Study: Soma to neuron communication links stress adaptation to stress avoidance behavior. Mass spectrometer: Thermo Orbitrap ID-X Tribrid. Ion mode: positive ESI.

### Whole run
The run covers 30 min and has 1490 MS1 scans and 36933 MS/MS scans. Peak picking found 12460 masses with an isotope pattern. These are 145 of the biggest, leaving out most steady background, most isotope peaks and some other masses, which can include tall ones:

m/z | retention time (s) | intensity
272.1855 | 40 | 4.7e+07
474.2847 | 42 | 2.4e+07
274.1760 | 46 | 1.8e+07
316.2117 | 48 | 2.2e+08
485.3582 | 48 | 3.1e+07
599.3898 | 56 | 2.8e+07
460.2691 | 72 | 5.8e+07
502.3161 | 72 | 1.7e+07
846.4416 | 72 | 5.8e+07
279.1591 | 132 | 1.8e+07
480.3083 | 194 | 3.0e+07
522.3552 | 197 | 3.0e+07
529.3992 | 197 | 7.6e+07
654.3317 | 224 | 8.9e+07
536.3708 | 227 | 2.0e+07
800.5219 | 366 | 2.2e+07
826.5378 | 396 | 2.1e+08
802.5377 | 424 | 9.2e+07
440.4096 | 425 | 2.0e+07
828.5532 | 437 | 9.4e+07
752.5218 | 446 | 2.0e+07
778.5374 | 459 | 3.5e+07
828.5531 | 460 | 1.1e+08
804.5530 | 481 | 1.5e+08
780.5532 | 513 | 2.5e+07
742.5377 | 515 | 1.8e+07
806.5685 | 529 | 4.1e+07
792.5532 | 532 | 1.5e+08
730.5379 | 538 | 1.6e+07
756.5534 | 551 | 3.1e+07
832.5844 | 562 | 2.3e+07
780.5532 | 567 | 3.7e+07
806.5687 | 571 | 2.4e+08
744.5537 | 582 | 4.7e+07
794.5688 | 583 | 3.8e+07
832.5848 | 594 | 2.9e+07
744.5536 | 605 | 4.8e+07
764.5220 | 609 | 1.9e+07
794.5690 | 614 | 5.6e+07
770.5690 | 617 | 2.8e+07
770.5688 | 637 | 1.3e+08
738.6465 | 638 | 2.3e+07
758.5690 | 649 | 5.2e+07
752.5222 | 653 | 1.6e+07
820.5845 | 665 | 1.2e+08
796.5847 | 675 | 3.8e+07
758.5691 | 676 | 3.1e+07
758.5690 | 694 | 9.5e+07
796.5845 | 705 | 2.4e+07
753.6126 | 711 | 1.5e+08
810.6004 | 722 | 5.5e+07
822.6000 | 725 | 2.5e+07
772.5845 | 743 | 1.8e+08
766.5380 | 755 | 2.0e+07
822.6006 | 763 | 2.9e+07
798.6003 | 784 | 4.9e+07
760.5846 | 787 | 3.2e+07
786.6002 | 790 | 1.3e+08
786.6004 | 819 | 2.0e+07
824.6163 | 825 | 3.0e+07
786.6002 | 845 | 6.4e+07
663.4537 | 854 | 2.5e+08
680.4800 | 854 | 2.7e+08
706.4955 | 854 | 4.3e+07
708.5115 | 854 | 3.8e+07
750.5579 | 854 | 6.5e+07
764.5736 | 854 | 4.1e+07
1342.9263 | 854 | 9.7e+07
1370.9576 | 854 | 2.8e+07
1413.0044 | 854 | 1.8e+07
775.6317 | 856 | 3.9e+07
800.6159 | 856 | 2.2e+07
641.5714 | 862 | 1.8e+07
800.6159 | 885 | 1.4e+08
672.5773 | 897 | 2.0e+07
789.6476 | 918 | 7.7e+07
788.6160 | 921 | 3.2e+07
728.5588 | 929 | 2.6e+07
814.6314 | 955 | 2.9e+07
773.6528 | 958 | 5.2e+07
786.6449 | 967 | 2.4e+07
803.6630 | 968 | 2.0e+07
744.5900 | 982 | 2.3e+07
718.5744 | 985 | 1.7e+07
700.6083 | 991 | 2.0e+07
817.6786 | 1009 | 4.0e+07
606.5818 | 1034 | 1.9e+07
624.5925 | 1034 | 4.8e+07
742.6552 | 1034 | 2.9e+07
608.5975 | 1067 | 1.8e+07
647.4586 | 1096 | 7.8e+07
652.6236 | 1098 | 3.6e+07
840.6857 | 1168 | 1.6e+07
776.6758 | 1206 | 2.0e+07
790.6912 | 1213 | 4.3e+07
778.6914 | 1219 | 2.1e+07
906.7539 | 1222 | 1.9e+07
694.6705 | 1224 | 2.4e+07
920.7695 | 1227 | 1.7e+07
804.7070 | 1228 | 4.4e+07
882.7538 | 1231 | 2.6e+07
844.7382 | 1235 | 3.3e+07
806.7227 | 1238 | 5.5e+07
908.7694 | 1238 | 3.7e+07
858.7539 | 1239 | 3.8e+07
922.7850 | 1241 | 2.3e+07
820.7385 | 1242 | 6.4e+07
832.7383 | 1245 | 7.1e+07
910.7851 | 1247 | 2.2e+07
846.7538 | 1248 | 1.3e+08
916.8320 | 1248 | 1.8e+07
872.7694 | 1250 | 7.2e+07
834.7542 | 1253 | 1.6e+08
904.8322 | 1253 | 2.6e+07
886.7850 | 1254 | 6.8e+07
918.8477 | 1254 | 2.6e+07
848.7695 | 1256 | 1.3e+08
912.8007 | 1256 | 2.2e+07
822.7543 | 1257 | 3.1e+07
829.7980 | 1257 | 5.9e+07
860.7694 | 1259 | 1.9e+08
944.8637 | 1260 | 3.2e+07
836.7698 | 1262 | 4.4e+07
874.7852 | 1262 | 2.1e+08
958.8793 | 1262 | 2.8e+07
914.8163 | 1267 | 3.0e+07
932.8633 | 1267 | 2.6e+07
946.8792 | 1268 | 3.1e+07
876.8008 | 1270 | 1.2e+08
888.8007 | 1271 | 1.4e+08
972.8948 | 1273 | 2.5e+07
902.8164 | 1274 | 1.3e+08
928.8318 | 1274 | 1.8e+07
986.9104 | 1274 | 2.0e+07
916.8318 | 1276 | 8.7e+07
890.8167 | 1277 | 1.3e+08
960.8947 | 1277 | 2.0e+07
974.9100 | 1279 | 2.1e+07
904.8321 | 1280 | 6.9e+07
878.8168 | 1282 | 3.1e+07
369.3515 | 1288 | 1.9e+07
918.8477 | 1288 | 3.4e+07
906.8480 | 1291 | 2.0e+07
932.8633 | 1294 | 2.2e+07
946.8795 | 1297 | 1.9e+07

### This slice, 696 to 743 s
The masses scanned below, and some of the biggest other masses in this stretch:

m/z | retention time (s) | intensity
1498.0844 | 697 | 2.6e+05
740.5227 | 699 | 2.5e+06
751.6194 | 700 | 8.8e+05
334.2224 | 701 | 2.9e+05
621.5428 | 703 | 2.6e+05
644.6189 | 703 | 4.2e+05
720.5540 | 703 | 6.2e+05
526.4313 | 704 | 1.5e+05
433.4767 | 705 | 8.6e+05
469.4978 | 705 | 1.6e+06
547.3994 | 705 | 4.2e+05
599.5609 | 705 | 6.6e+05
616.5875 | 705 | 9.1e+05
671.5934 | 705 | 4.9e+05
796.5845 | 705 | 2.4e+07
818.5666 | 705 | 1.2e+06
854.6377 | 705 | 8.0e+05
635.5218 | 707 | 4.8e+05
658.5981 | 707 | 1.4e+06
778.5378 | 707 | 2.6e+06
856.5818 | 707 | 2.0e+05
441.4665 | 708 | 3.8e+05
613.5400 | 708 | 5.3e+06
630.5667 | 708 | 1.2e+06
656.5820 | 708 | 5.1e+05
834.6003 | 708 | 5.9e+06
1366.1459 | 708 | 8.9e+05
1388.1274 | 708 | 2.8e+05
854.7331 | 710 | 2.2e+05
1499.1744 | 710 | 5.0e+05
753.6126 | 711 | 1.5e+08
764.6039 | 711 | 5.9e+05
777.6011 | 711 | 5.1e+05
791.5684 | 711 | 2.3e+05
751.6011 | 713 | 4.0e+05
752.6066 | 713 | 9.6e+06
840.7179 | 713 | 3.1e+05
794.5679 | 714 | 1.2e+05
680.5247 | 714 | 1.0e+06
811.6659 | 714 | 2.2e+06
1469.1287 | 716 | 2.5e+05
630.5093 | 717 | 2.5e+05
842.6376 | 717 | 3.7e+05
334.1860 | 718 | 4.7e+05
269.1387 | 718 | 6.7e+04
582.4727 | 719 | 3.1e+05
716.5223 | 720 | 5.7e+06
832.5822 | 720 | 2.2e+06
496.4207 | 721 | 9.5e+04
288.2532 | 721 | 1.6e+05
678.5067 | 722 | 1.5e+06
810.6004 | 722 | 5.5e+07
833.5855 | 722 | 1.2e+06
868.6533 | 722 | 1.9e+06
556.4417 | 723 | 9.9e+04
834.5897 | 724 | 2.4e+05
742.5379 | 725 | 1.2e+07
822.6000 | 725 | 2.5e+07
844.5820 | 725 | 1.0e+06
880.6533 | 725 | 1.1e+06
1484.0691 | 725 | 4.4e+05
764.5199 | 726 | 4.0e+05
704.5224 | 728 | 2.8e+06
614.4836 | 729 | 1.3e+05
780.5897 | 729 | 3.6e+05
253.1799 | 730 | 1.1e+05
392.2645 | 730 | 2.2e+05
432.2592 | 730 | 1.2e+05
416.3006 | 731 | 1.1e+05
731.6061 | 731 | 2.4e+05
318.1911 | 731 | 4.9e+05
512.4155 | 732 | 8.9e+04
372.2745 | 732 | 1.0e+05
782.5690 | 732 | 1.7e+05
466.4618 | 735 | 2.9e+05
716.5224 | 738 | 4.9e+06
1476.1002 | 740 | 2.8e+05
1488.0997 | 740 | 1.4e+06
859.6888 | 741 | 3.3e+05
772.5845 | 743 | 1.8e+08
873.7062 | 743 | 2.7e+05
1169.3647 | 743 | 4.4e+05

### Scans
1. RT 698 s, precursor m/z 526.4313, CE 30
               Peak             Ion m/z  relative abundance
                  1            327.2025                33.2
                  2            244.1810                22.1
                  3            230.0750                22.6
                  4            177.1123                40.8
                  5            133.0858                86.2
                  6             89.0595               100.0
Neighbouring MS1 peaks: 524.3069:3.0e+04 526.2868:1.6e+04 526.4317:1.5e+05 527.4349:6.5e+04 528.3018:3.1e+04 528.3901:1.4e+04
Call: C27H60NO8+; most likely C27H56O8 as [M+NH4]+. No structure assigned. Confidence 0.97. Likely class: Organooxygen compounds.
Structure candidates for C27H56O8 [M+NH4]+, most likely first: CCCCCCCCCCCCCOCCOCCOCCOCCOCCOCCOCCO: 19% | CCCCCCCCCCCC(C)OCCOCCOCCOCCOCCOCCOCCO (in silico): 10% | none of these: 71%
Fragment ions: m/z 244.1810 C17H24O+•

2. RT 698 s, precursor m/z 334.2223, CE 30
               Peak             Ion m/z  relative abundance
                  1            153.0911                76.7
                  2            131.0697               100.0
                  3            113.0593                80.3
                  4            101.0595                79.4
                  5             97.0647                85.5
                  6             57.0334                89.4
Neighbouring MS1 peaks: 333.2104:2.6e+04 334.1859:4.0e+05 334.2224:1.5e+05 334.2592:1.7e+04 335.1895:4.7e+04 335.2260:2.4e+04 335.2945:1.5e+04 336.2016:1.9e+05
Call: The ion is C16H32NO6+. Confidence 0.95.
Fragment ions: m/z 153.0911 C9H13O2+ | m/z 131.0697 C6H11O3+ | m/z 113.0593 C6H9O2+ | m/z 101.0595 C5H9O2+ | m/z 97.0647 C6H9O+ | m/z 57.0334 C3H5O+

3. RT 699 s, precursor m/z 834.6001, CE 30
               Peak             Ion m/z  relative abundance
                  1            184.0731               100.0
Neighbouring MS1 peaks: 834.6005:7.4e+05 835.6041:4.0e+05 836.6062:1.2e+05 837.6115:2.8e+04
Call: C48H85NO8P+; most likely C48H84NO8P as [M+H]+. No structure assigned. Confidence 1.00. Likely class: Glycerophospholipids.
Fragment ions: m/z 184.0731 C5H15NO4P+

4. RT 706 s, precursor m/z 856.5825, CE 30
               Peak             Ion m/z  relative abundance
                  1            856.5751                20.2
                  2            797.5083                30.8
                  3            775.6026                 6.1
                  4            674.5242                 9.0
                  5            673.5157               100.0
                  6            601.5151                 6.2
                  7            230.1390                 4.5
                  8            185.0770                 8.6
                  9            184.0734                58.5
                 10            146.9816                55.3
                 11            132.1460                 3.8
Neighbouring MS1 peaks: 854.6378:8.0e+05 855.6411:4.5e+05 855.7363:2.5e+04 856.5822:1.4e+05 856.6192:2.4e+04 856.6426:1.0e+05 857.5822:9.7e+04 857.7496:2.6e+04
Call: C48H84NNaO8P+; most likely C48H84NO8P as [M+Na]+. No structure assigned. Confidence 0.90. Likely class: Glycerophospholipids. The spectrum may be mixed.
Fragment ions: m/z 856.5751 C48H84NNaO8P+ precursor | m/z 797.5083 C45H75NaO8P+ | m/z 601.5151 C37H70NaO4+ | m/z 230.1390 C11H20NO4+ | m/z 146.9816 C2H5NaO4P+

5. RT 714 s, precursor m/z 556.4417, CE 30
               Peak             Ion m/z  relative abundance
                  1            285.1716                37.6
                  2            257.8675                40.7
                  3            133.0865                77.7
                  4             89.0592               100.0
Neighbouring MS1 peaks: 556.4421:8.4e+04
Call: C28H62NO9+; most likely C28H58O9 as [M+NH4]+. No structure assigned. Confidence 0.76. Likely class: Organooxygen compounds.
Structure candidates for C28H58O9 [M+NH4]+, most likely first: Octaethylene glycol monododecyl ether, CCCCCCCCCCCCOCCOCCOCCOCCOCCOCCOCCOCCO: 30% | CCCCCCOCCOCCOCCOCCOCCOCCOCCOCCOCCCCCC: 6% | CCCCCCCOCCOCCOCCOCCOCCOCCOCCOCCOCCCCC: 5% | none of these: 59%
Fragment ions: m/z 133.0865 C6H13O3+ | m/z 89.0592 C4H9O2+

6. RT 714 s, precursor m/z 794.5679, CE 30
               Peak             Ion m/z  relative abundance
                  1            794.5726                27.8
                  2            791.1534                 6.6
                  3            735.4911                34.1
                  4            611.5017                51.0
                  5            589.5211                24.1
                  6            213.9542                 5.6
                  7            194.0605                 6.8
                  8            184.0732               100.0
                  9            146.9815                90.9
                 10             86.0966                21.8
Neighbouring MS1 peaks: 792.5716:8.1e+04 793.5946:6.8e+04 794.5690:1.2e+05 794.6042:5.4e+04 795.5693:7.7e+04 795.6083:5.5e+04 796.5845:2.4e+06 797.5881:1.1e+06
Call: Tentative composition C43H82NNaO8P+. Confidence 0.67. Likely class: Glycerophospholipids.
Fragment ions: m/z 794.5726 C43H82NNaO8P+ precursor | m/z 735.4911 C40H73NaO8P+ | m/z 589.5211 C41H67NO+• | m/z 194.0605 C13H8NO+ | m/z 146.9815 C2H5NaO4P+ | m/z 86.0966 C5H12N+

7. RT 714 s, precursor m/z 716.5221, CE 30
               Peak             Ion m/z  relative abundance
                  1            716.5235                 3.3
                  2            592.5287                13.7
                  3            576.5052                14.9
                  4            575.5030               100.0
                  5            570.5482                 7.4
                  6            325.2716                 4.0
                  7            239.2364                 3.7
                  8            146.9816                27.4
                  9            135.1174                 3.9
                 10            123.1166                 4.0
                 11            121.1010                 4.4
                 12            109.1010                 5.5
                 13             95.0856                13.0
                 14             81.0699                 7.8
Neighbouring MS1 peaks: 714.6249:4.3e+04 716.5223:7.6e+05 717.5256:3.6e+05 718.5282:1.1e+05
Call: A weak lead: PE 34:2, C39H74NO8P, [M+H]+. Confidence 0.56.
Fragment ions: m/z 716.5235 C39H75NO8P+ precursor | m/z 592.5287 C37H70NO4+ | m/z 575.5030 C37H67O4+ | m/z 121.1010 C9H13+ | m/z 109.1010 C8H13+ | m/z 95.0856 C7H11+ | m/z 81.0699 C6H9+

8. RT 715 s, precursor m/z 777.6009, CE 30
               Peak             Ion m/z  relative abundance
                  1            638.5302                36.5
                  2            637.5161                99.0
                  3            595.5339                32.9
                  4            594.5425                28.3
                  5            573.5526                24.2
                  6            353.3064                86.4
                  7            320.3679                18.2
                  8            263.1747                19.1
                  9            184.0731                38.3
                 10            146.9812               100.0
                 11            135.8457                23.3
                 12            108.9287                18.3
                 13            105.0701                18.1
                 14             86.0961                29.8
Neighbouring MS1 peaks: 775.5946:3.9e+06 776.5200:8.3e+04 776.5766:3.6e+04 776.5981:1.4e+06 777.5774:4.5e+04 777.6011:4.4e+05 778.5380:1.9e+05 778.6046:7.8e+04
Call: By mass alone: 105.0701 C8H9+, 86.0961 C5H12N+. No formula scored well. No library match.

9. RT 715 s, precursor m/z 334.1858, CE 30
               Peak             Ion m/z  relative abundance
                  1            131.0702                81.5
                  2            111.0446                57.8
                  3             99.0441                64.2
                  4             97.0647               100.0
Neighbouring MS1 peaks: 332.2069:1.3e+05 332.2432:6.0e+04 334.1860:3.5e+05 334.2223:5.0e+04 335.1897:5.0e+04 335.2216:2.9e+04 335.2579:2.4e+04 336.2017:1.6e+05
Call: Tentative composition C15H28NO7+. Confidence 0.75.
Fragment ions: m/z 131.0702 C6H11O3+ | m/z 111.0446 C6H7O2+ | m/z 99.0441 C5H7O2+ | m/z 97.0647 C6H9O+

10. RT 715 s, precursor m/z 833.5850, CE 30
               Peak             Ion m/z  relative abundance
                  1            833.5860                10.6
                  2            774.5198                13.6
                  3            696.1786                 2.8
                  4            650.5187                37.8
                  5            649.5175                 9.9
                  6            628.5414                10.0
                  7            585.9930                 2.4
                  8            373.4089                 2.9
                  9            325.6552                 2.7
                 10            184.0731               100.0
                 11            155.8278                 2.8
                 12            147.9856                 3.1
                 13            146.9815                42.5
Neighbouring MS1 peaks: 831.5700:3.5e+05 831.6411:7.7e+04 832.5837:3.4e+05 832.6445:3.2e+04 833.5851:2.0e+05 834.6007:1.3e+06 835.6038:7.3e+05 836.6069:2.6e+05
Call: The ion is C46H84NNaO8P+. Confidence 0.94. Likely class: Glycerophospholipids. The selected precursor is its M+1 isotope peak.

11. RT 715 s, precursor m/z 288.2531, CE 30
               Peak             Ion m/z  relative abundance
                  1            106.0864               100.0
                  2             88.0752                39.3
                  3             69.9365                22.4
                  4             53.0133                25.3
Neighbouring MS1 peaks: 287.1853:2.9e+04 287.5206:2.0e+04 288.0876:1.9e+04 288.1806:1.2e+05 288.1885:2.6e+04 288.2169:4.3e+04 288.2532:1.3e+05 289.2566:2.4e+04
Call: [M+H]+ of C16H33NO3; a weak lead is Lauryl diethanolamide, CCCCCCCCCCCC(=O)N(CCO)CCO or something close to it. Confidence 0.64. Likely class: Fatty Acyls. The spectrum may be mixed.
Structure candidates for C16H33NO3 [M+H]+, most likely first: Lauryl diethanolamide, CCCCCCCCCCCC(=O)N(CCO)CCO: 32% | none of these: 68%
Fragment ions: m/z 106.0864 C4H12NO2+ | m/z 88.0752 C4H10NO+

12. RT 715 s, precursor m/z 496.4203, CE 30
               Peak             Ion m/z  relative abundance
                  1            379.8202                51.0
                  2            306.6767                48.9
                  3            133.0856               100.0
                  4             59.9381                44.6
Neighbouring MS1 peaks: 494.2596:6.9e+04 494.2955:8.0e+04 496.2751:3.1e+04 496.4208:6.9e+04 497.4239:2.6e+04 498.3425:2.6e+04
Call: The ion is C26H58NO7+. This scan alone may not settle the call. Some main peaks are unassigned, so the spectrum may be mixed.

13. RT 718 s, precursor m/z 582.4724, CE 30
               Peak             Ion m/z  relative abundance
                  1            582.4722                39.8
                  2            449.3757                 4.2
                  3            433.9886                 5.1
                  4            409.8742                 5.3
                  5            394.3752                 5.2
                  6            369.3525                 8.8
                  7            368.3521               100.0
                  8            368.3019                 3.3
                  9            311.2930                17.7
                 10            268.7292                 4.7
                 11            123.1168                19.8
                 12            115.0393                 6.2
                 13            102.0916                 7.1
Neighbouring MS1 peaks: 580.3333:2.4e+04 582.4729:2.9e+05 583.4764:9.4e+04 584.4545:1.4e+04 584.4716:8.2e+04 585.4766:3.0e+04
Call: The ion is C34H64NO6+. Confidence 0.93.
Fragment ions: m/z 582.4722 C34H64NO6+ precursor | m/z 368.3521 C23H46NO2+ | m/z 311.2930 C20H39O2+ | m/z 123.1168 C9H15+ | m/z 115.0393 C5H7O3+ | m/z 102.0916 C5H12NO+

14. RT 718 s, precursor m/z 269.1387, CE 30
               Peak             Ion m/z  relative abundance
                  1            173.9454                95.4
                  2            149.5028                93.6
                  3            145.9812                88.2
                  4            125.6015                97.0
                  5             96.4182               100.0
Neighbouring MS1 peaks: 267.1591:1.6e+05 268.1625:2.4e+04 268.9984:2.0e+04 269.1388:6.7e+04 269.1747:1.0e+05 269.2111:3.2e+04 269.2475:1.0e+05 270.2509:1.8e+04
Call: Tentative composition C14H21O5+. This scan alone may not settle the call. Some main peaks are unassigned, so the spectrum may be mixed. The spectrum may be mixed.

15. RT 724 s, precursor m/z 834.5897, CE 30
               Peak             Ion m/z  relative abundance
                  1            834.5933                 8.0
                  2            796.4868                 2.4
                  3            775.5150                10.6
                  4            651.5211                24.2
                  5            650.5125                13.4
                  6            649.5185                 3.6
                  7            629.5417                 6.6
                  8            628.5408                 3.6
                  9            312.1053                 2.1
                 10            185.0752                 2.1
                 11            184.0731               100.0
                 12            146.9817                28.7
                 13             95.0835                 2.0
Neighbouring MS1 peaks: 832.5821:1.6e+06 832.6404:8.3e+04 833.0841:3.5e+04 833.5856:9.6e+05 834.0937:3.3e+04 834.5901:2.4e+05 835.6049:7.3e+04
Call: Tentative composition C46H84NNaO8P+. The selected precursor is its M+2 isotope peak. Confidence 0.70.

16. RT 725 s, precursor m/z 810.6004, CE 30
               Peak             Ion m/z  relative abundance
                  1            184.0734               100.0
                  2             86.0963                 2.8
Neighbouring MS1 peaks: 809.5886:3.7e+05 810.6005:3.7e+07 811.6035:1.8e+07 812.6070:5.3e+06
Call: [M+H]+ of PC 38:4, C46H84NO8P. Confidence 0.98.
Fragment ions: m/z 184.0734 C5H15NO4P+

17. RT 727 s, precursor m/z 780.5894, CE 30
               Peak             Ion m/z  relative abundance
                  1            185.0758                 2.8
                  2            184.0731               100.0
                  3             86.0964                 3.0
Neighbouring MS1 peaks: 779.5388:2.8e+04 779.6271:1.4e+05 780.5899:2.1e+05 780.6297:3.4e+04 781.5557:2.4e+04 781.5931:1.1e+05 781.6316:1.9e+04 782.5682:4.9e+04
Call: The ion is C45H83NO7P+. Confidence 0.99. Likely class: Glycerophospholipids.
Fragment ions: m/z 184.0731 C5H15NO4P+

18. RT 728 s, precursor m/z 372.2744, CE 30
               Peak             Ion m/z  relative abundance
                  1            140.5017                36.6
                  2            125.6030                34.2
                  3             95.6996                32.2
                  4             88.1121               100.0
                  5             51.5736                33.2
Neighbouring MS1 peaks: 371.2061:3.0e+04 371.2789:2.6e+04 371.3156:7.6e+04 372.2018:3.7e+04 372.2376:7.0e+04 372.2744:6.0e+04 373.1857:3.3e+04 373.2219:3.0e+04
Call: Tentative composition C20H38NO5+. This scan alone may not settle the call. Some main peaks are unassigned, so the spectrum may be mixed. The spectrum may be mixed.

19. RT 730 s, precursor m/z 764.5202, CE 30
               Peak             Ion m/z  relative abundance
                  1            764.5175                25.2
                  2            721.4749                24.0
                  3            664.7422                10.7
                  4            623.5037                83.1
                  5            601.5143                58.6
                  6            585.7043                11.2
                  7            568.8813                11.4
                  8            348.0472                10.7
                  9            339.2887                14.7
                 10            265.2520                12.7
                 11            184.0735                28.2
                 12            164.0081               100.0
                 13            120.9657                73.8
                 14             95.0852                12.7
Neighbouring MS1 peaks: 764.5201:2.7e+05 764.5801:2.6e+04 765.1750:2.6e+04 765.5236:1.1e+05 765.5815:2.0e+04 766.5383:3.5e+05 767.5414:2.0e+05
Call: The ion is C41H76NNaO8P+. Confidence 0.98. Likely class: Glycerophospholipids.
Fragment ions: m/z 764.5175 C41H76NNaO8P+ precursor | m/z 721.4749 C39H71NaO8P+ | m/z 623.5037 C37H70NO4P+• | m/z 601.5143 C37H70NaO4+ | m/z 339.2887 C21H39O3+ | m/z 265.2520 C18H33O+ | m/z 164.0081 C2H8NNaO4P+ | m/z 95.0852 C7H11+

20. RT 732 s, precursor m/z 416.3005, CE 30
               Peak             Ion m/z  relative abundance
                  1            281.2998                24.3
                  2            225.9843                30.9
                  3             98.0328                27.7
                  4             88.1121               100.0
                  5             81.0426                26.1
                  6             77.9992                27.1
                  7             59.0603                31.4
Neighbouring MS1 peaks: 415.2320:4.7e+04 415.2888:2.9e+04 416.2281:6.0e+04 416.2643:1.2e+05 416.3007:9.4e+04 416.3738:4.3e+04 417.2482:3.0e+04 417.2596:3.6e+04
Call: By mass alone: 88.1121 C5H14N+, 59.0603 C2H7N2+. No formula scored well. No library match. The spectrum may be mixed.

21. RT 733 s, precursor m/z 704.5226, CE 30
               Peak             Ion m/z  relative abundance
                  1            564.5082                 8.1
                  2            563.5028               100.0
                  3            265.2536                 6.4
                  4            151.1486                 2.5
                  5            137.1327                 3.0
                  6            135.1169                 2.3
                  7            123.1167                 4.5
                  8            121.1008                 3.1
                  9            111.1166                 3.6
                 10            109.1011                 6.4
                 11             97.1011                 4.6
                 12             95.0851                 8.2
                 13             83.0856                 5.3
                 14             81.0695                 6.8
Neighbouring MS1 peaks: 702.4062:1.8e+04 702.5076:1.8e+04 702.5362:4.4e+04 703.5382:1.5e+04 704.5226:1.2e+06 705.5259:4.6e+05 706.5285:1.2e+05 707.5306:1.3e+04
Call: phosphatidylethanolamine; PE 33:1; C38H74NO8P; [M+H]+. Sum composition; the individual chains are not resolved.
Fragment ions: m/z 563.5028 C36H67O4+ | m/z 123.1167 C9H15+ | m/z 109.1011 C8H13+ | m/z 97.1011 C7H13+ | m/z 95.0851 C7H11+ | m/z 83.0856 C6H11+ | m/z 81.0695 C6H9+

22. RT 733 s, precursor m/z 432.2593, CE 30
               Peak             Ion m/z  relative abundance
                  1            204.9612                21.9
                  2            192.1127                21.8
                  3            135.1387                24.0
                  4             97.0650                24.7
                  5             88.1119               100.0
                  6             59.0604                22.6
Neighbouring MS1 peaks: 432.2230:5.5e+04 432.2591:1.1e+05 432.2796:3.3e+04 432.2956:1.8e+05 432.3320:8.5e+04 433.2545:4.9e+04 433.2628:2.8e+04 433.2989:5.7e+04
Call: By mass alone: 97.0650 C6H9O+, 88.1119 C5H14N+, 59.0604 C2H7N2+. No formula scored well. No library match. The spectrum may be mixed.

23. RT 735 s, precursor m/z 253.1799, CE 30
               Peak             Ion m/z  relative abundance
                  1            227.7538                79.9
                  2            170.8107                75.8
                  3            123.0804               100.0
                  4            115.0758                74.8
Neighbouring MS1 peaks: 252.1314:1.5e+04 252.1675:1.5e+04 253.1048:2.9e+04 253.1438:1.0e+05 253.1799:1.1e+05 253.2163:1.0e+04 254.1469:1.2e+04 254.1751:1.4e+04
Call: The ion is C15H25O3+. Confidence 0.91.
Fragment ions: m/z 123.0804 C8H11O+ | m/z 115.0758 C6H11O2+

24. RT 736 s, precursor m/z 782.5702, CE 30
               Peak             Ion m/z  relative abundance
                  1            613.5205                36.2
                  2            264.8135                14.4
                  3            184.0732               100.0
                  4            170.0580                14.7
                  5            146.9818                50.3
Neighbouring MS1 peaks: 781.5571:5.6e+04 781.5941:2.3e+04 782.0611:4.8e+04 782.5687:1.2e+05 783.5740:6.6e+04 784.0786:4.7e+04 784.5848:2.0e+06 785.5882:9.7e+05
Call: Probably PC 36:4, C44H80NO8P, as [M+H]+. Confidence 0.72.
Fragment ions: m/z 613.5205 C43H67NO+• | m/z 184.0732 C5H15NO4P+ | m/z 170.0580 C4H13NO4P+

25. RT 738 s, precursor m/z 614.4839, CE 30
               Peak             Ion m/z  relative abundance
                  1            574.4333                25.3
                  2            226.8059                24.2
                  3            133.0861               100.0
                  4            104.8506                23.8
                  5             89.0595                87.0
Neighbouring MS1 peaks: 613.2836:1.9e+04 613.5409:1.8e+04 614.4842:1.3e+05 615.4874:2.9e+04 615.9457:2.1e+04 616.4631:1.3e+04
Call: C31H68NO10+; most likely C31H64O10 as [M+NH4]+. No structure assigned. Confidence 0.72.
Structure candidates for C31H64O10 [M+NH4]+, most likely first: CCCCCCCCCCCCCOCCOCCOCCOCCOCCOCCOCCOCCOCCO: 18% | none of these: 82%
Fragment ions: m/z 133.0861 C6H13O3+ | m/z 89.0595 C4H9O2+

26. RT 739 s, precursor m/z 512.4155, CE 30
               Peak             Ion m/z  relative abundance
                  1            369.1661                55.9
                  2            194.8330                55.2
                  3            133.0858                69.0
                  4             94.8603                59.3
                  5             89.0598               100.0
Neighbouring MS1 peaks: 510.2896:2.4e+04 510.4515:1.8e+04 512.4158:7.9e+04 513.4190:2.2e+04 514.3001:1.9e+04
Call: C26H58NO8+; most likely C26H54O8 as [M+NH4]+. No structure assigned. Some main peaks are unassigned, so the spectrum may be mixed.

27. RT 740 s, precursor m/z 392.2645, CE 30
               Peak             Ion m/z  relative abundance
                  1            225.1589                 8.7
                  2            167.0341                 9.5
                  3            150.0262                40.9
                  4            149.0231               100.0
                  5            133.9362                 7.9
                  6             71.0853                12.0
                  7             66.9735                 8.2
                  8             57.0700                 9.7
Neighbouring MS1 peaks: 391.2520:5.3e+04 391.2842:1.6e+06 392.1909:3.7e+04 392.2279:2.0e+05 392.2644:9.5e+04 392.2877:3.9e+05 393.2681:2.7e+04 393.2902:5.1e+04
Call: By mass alone: 71.0853 C5H11+, 57.0700 C4H9+. No formula scored well. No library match. The spectrum may be mixed.

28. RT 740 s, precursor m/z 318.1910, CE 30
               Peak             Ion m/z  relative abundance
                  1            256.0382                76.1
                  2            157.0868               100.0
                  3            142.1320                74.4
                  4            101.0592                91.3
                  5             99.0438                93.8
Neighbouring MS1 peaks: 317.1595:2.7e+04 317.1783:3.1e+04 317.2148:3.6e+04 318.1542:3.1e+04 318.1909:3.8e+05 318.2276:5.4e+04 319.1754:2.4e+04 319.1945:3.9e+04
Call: Tentative composition C15H28NO6+. This scan alone may not settle the call.

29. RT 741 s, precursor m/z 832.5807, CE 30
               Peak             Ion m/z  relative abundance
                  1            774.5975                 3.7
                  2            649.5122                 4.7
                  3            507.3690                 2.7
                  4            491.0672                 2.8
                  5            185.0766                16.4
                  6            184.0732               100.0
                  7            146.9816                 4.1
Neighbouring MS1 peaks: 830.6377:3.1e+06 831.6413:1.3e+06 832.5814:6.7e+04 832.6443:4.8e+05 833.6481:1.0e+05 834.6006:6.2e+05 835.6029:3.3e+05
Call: Tentative composition C46H84NNaO8P+. Confidence 0.88. Likely class: Glycerophospholipids. This scan alone may not settle the call. The spectrum may be mixed.
Fragment ions: m/z 146.9816 C2H5NaO4P+

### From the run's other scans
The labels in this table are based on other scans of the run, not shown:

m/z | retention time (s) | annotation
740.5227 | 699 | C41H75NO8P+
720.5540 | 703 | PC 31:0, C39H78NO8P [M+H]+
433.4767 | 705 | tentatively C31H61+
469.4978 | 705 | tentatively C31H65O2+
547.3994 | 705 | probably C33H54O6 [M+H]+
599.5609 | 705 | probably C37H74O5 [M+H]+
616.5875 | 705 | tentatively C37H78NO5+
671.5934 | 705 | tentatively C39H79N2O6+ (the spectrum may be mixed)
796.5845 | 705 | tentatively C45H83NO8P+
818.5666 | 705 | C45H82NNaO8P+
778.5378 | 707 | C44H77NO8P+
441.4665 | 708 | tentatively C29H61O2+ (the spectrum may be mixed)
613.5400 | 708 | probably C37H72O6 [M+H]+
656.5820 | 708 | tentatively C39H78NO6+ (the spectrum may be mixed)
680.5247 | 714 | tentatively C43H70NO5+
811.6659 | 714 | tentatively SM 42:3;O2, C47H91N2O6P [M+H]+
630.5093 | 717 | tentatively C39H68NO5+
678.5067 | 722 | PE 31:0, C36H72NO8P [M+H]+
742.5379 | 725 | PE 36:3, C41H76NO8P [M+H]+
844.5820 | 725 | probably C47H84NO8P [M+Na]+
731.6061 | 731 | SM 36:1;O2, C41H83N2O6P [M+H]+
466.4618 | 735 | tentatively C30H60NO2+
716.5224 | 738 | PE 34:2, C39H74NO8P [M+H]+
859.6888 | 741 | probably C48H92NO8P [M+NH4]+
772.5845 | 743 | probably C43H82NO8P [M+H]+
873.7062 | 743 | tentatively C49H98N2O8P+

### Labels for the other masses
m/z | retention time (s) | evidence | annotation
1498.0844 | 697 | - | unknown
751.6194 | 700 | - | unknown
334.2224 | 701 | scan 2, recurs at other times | C16H32NO6+ (perhaps background, or a peak's tail)
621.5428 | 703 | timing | probably [M+Na]+ of the molecule that gives 599.5609 (C37H74O5)
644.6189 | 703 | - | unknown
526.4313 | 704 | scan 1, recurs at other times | probably C27H56O8 [M+NH4]+ (perhaps background, or a peak's tail)
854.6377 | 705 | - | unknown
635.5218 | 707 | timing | probably [M+Na]+ of the molecule that gives 613.5400 (C37H72O6)
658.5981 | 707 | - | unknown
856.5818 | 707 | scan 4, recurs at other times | probably C48H84NO8P [M+Na]+ (the spectrum may be mixed) (perhaps background, or a peak's tail)
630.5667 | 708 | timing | probably [M+NH4]+ of the molecule that gives 613.5400 (C37H72O6)
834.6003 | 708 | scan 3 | probably C48H84NO8P [M+H]+
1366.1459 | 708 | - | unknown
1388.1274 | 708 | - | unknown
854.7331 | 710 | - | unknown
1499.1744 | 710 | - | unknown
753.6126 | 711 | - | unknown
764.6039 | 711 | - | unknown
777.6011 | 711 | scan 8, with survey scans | probably an isotope peak of 775.5946
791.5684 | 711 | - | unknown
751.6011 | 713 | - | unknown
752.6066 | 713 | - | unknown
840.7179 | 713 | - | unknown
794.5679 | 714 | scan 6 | tentatively C43H82NNaO8P+
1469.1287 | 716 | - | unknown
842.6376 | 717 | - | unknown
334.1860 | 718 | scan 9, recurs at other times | tentatively C15H28NO7+ (perhaps background, or a peak's tail)
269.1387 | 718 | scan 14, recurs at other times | tentatively C14H21O5+ (the spectrum may be mixed) (perhaps background, or a peak's tail)
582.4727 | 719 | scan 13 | C34H64NO6+
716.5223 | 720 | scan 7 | tentatively PE 34:2, C39H74NO8P [M+H]+
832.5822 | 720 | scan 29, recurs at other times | tentatively C46H84NNaO8P+ (the spectrum may be mixed) (perhaps background, or a peak's tail)
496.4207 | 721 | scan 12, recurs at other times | probably C26H58NO7+ (the spectrum may be mixed) (perhaps background, or a peak's tail)
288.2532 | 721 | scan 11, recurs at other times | tentatively Lauryl diethanolamide or an isomer, C16H33NO3 [M+H]+ (the spectrum may be mixed), usually a lab contaminant (perhaps background, or a peak's tail)
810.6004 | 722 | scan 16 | PC 38:4, C46H84NO8P [M+H]+
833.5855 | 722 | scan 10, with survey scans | probably an isotope peak of 832.5822
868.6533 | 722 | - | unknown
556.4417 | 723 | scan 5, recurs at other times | probably C28H58O9 [M+NH4]+ (perhaps background, or a peak's tail)
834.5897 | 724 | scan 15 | perhaps an isotope peak of C46H84NNaO8P+
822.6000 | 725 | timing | probably [M+H]+ of the molecule that gives 844.5820 (C47H84NO8P)
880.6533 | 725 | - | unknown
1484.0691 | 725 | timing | probably [2M+H]+ of the molecule that gives 742.5379 (PE 36:3)
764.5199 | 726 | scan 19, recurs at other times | C41H76NNaO8P+ (perhaps background, or a peak's tail)
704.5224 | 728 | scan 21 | PE 33:1, C38H74NO8P [M+H]+
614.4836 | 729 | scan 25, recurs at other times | probably C31H64O10 [M+NH4]+ (perhaps background, or a peak's tail)
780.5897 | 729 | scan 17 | C45H83NO7P+
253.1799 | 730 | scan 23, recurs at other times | C15H25O3+ (perhaps background, or a peak's tail)
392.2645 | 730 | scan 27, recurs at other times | unknown (perhaps background, or a peak's tail)
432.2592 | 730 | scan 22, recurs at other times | unknown (perhaps background, or a peak's tail)
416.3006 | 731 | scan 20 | unknown
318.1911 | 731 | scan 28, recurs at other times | tentatively C15H28NO6+ (perhaps background, or a peak's tail)
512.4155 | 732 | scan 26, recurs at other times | probably C26H54O8 [M+NH4]+ (the spectrum may be mixed) (perhaps background, or a peak's tail)
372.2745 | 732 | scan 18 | tentatively C20H38NO5+ (the spectrum may be mixed)
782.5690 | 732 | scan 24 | likely PC 36:4, C44H80NO8P [M+H]+
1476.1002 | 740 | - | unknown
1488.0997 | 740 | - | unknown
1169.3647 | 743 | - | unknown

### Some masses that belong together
- At 705 s, 2 masses probably come from one molecule, C37H74O5: 599.5609 [M+H]+ and 621.5428 [M+Na]+.
- At 708 s, 3 masses probably come from one molecule, C37H72O6: 613.5400 [M+H]+, 635.5218 [M+Na]+ and 630.5667 [M+NH4]+.
- At 725 s, 2 masses probably come from one molecule, PE 36:3 (C41H76NO8P): 742.5379 [M+H]+ and 1484.0691 [2M+H]+.
- At 725 s, 2 masses probably come from one molecule, C47H84NO8P: 844.5820 [M+Na]+ and 822.6000 [M+H]+.